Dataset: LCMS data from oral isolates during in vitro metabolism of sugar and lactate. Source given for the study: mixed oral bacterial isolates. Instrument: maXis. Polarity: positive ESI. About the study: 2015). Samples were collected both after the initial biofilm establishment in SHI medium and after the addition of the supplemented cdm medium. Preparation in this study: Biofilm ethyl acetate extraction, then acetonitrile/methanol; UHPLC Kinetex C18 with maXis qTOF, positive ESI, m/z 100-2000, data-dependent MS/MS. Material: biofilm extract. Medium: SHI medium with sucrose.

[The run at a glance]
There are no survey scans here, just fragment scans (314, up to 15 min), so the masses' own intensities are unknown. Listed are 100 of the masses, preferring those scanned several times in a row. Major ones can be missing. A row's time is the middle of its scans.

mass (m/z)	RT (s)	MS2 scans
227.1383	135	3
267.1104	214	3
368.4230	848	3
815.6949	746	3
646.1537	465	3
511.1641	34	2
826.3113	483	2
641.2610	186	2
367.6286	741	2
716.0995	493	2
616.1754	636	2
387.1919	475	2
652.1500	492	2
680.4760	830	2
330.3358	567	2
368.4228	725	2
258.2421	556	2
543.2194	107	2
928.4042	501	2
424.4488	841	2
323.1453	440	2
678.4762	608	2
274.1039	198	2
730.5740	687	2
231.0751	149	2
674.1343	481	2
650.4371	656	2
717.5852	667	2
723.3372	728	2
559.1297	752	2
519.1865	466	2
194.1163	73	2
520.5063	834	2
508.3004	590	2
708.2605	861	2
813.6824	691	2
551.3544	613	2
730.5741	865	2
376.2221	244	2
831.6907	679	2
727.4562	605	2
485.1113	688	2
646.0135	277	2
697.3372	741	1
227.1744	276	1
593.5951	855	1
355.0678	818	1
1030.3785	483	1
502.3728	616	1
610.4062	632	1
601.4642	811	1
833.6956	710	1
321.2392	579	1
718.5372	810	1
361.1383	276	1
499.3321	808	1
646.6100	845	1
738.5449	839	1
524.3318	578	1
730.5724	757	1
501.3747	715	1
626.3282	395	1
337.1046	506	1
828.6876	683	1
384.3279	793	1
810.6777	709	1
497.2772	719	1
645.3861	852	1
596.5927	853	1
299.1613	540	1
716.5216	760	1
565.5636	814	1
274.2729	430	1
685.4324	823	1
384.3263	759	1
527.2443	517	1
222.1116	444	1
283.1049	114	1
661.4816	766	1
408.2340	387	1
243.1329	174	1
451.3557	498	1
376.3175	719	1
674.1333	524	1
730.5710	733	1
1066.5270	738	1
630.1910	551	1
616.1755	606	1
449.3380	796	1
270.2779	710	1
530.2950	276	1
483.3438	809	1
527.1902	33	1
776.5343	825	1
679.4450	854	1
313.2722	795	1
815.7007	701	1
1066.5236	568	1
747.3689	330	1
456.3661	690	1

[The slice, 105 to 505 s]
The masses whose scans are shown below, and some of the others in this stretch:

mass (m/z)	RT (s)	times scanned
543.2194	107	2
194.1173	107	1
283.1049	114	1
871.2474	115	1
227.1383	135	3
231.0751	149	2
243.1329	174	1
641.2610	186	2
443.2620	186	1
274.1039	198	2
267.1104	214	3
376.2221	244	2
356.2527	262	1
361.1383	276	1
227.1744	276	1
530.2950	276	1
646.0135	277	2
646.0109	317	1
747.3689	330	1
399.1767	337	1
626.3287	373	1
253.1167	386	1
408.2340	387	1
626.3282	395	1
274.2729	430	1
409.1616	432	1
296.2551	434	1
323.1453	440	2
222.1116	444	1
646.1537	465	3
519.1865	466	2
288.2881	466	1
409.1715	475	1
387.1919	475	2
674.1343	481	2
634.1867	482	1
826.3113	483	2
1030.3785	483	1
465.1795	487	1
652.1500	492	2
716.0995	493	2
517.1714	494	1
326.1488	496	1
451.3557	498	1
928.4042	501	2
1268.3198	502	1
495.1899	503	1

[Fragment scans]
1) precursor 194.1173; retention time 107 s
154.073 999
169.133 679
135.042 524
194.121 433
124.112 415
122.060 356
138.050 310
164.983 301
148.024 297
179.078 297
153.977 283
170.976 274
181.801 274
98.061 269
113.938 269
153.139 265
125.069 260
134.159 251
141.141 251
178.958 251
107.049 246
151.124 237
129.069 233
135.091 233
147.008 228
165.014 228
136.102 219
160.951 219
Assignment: Losses from the precursor: C3H9N to 135.042. Fragments with one fitting formula: 98.061 C5H8NO+.

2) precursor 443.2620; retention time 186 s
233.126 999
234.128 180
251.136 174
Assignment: The ion is C22H36N4NaO4+. Confidence 0.97.

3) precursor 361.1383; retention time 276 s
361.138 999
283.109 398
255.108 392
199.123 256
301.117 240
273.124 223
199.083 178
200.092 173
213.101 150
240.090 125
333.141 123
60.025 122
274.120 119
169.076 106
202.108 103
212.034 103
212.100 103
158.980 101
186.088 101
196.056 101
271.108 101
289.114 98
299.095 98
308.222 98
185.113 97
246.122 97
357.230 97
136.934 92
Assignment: Tentative composition C18H21N2O6+. A better scan would help confirm this. Confidence 0.78.
Assigned peaks:
361.138 precursor
333.141 C17H21N2O5+ (loss of CO)
301.117 C16H17N2O4+ (loss of C2H4O2)
283.109 C16H15N2O3+ (loss of C2H6O3)
273.124 C15H17N2O3+ (loss of C3H4O3)
271.108 C15H15N2O3+ (loss of C3H6O3)
213.101 C13H13N2O+ (loss of C5H8O5)
202.108 C9H16NO4+ (loss of C9H5NO2)
200.092 C9H14NO4+ (loss of C9H7NO2)
199.123 C13H15N2+ (loss of C5H6O6)
169.076 C11H9N2+ (loss of C7H12O6)

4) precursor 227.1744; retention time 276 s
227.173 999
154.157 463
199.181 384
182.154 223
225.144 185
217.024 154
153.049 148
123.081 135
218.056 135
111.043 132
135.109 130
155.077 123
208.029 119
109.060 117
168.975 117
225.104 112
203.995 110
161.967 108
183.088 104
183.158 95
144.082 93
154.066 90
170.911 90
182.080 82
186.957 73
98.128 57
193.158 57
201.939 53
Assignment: The ion is C12H23N2O2+. A better scan would help confirm this.

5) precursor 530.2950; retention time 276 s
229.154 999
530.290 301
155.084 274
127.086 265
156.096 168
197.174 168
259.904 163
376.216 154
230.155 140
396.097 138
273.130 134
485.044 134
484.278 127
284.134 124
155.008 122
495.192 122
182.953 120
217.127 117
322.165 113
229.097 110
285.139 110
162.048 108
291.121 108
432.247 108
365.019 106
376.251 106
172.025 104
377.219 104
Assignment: Tentative composition C27H40N5O6+. A better scan would help confirm this. Confidence 0.71.
Ranked candidates for C27H39N5O6 [M+H]+:
CCC(C)C(NC(=O)C1CCCN1C(=O)C(Cc1ccccc1)NC(=O)C1CCCN1C(=O)CN)C(=O)O (31%)
CC(C)CC(NC(=O)C1CCCN1C(=O)C(Cc1ccccc1)NC(=O)C1CCCN1C(=O)CN)C(=O)O (13%)
none of these (56%)
Assigned peaks:
530.290 precursor
432.247 C23H34N3O5+ (loss of C4H6N2O)
376.216 C15H30N5O6+ (loss of C12H10)
285.139 C20H17N2+
284.134 C11H18N5O4+
273.130 C13H21O6+
229.154 C11H21N2O3+
229.097 C13H13N2O2+
217.127 C8H17N4O3+
197.174 C10H21N4+
155.084 C12H11+
155.008 C5H3N2O4+
127.086 C6H11N2O+

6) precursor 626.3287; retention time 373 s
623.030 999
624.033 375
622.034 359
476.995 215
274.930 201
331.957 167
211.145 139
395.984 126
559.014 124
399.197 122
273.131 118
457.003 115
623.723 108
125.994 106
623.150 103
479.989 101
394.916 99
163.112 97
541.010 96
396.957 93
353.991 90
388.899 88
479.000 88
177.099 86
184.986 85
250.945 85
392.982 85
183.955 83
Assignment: Tentative composition C31H44N7O7+. A better scan would help confirm this. Some main peaks are unassigned, so the spectrum may be mixed.

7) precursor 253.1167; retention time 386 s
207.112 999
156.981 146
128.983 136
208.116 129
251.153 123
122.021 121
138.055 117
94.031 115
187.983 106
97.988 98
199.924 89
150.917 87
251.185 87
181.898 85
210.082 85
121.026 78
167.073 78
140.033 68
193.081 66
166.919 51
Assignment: Tentative composition C12H17N2O4+. A better scan would help confirm this. Confidence 0.81.
Assigned peaks:
207.112 C11H15N2O2+ (loss of CH2O2)
140.033 C6H6NO3+ (loss of C6H11NO)
138.055 C7H8NO2+ (loss of C5H9NO2)
121.026 C2H5N2O4+ (loss of C10H12)
97.988 C3NO3+ (loss of C9H17NO)

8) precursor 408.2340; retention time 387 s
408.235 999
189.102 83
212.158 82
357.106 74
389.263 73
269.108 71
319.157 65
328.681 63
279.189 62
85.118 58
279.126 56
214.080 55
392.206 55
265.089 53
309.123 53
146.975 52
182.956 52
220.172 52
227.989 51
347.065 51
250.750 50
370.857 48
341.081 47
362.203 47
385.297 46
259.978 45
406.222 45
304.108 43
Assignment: Tentative composition C20H35NNaO6+. This ion alone may not settle the call.

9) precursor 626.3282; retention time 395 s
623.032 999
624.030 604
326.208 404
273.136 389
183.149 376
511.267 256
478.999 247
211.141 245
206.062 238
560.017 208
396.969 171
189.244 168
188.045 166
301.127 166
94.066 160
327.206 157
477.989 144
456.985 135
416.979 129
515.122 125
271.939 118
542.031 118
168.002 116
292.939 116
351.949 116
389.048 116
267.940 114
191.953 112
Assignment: The ion is C31H44N7O7+. A better scan would help confirm this. Some main peaks are unassigned, so the spectrum may be mixed.

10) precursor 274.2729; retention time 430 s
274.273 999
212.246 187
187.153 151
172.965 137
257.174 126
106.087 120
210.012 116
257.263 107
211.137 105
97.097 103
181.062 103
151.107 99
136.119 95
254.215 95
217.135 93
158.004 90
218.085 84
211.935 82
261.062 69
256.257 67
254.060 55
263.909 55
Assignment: Tentative composition C16H36NO2+. A better scan would help confirm this.

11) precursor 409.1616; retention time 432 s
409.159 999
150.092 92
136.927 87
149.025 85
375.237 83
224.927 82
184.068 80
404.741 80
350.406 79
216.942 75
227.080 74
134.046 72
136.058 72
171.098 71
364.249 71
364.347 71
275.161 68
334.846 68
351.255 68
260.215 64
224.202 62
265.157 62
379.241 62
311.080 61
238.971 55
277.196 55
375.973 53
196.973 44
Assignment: Tentative composition C22H26NaO6+. This ion alone may not settle the call.

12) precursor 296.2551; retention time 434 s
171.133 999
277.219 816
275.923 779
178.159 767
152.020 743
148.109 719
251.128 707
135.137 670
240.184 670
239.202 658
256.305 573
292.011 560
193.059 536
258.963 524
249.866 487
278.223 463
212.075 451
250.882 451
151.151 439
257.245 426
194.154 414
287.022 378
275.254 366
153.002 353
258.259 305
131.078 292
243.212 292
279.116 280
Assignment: Tentative composition C16H35NNaO2+. This ion alone may not settle the call. Some main peaks are unassigned, so the spectrum may be mixed.

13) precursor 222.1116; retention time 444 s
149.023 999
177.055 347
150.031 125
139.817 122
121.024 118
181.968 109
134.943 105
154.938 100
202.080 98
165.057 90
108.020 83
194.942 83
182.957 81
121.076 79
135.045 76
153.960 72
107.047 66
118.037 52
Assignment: Tentative composition C12H16NO3+. Confidence 0.64.
Assigned peaks:
177.055 C10H9O3+ (loss of C2H7N)
149.023 C8H5O3+ (loss of C4H11N)
135.045 C8H7O2+ (loss of C4H9NO)
107.047 C7H7O+ (loss of C5H9NO2)

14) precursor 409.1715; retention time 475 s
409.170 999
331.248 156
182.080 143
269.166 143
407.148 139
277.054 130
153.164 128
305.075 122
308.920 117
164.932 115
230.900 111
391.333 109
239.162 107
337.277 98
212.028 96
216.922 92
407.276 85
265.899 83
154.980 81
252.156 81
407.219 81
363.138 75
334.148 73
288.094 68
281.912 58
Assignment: Tentative composition C21H26N2NaO5+. This ion alone may not settle the call.

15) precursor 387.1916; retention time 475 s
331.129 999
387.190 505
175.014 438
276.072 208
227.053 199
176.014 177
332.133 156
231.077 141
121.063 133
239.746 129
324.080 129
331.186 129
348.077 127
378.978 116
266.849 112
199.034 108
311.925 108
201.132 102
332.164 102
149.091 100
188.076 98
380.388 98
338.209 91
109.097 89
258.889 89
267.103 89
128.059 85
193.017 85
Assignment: C21H27N2O5+; most likely C21H26N2O5 as [M+H]+. No structure assigned. A better scan would help confirm this. Confidence 0.73.
Ranked candidates for C21H26N2O5 [M+H]+:
C#CCCCCC(=O)NC(=O)CC(NC(=O)CCc1ccc(C)cc1)C(=O)O (14%)
none of these (86%)
Assigned peaks:
387.190 precursor
331.186 C20H27O4+ (loss of CN2O)
331.129 C17H19N2O5+ (loss of C4H8)
267.103 C17H15O3+ (loss of C4H12N2O2)
231.077 C12H11N2O3+ (loss of C9H16O2)
199.034 C7H7N2O5+ (loss of C14H20)
149.091 C5H13N2O3+
121.063 C8H9O+

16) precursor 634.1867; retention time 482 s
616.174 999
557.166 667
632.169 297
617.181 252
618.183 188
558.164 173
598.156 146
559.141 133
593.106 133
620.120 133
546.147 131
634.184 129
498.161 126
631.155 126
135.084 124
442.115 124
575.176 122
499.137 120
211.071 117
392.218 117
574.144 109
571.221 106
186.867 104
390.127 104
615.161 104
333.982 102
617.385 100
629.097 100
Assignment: Losses from the precursor: H2O to 616.174. Ranked ion formulas (unconfirmed): C26H31F3N3O12+ 0.86; C32H32N3O9S+ 0.12. Top candidate: [M+H]+ of C26H30F3N3O12. Under C26H31F3N3O12+: peaks explained: 616.174 C26H29F3N3O11+, 574.144 C23H26F2N3O12+.

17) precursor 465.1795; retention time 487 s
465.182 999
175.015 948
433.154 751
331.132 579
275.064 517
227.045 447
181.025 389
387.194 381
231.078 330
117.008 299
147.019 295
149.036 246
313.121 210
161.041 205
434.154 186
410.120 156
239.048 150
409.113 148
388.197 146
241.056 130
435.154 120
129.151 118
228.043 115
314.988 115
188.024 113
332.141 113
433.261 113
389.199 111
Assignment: Losses from the precursor: CH4O to 433.154, C4H8 to 409.113. Ranked ion formulas (unconfirmed): C24H25N4O6+ 0.24.

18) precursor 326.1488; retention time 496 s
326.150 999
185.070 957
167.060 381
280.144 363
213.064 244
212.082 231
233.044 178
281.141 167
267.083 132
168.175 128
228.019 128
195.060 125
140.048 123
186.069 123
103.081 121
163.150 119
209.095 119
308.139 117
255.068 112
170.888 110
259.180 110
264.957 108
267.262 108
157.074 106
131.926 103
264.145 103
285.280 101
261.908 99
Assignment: C18H20N3O3+; most likely C18H19N3O3 as [M+H]+. No structure assigned. Confidence 0.70.
Assigned peaks:
326.150 precursor
308.139 C18H18N3O2+ (loss of H2O)
280.144 C17H18N3O+ (loss of CH2O2)
213.064 C12H9N2O2+ (loss of C6H11NO)
212.082 C12H10N3O+ (loss of C6H10O2)
209.095 C15H13O+ (loss of C3H7N3O2)
185.070 C11H9N2O+ (loss of C7H11NO2)
167.060 C11H7N2+ (loss of C7H13NO3)
140.048 C10H6N+ (loss of C8H14N2O3)

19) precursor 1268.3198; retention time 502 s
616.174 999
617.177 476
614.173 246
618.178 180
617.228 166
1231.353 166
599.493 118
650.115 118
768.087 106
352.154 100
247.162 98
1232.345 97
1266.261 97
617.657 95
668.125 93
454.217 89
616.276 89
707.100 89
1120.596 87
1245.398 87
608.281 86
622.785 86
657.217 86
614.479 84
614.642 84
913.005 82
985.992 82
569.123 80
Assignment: Tentative composition C62H56Cl2N9O17+. Some main peaks are unassigned, so the spectrum may be mixed.

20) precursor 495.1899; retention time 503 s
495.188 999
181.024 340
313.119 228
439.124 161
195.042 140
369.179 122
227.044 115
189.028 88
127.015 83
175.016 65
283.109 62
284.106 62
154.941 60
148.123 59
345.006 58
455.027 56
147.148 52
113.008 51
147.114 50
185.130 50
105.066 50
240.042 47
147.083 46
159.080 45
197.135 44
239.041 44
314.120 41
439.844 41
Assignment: Losses from the precursor: C4H8 to 439.124. Fragments with one fitting formula: 147.148 C7H19N2O+.

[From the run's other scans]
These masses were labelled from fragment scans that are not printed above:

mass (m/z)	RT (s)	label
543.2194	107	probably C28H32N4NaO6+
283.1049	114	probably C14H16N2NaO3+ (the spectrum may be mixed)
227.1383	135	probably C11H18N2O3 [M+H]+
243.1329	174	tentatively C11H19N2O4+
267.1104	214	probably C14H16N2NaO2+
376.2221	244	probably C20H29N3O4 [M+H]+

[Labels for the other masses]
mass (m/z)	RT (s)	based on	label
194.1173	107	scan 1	not assigned
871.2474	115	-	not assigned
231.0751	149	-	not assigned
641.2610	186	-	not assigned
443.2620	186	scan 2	C22H36N4NaO4+
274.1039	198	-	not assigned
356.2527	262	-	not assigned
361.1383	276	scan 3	tentatively C18H21N2O6+
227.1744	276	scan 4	probably C12H23N2O2+
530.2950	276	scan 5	tentatively C27H40N5O6+
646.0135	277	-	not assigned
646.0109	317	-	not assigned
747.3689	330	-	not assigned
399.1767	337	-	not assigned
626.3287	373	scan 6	tentatively C31H44N7O7+ (the spectrum may be mixed)
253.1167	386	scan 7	tentatively C12H17N2O4+
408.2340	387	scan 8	tentatively C20H35NNaO6+
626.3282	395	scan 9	probably C31H44N7O7+ (the spectrum may be mixed)
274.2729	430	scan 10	tentatively C16H36NO2+
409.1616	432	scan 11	tentatively C22H26NaO6+
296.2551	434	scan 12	tentatively C16H35NNaO2+ (the spectrum may be mixed)
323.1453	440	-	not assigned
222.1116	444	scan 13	tentatively C12H16NO3+
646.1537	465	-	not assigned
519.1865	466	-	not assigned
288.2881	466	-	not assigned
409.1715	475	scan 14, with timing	probably [M+Na]+ of the molecule that gives 387.1919 (C21H26N2O5)
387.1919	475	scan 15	probably C21H26N2O5 [M+H]+
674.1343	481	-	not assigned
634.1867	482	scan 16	not assigned
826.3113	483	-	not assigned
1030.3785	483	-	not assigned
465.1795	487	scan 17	not assigned
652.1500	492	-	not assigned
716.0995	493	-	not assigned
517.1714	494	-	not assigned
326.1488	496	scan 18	probably C18H19N3O3 [M+H]+
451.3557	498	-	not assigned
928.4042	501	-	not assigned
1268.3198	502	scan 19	tentatively C62H56Cl2N9O17+ (the spectrum may be mixed)
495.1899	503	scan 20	not assigned

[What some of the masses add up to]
- At 475 s, 2 masses probably come from one molecule, C21H26N2O5: 387.1919 [M+H]+ and 409.1715 [M+Na]+.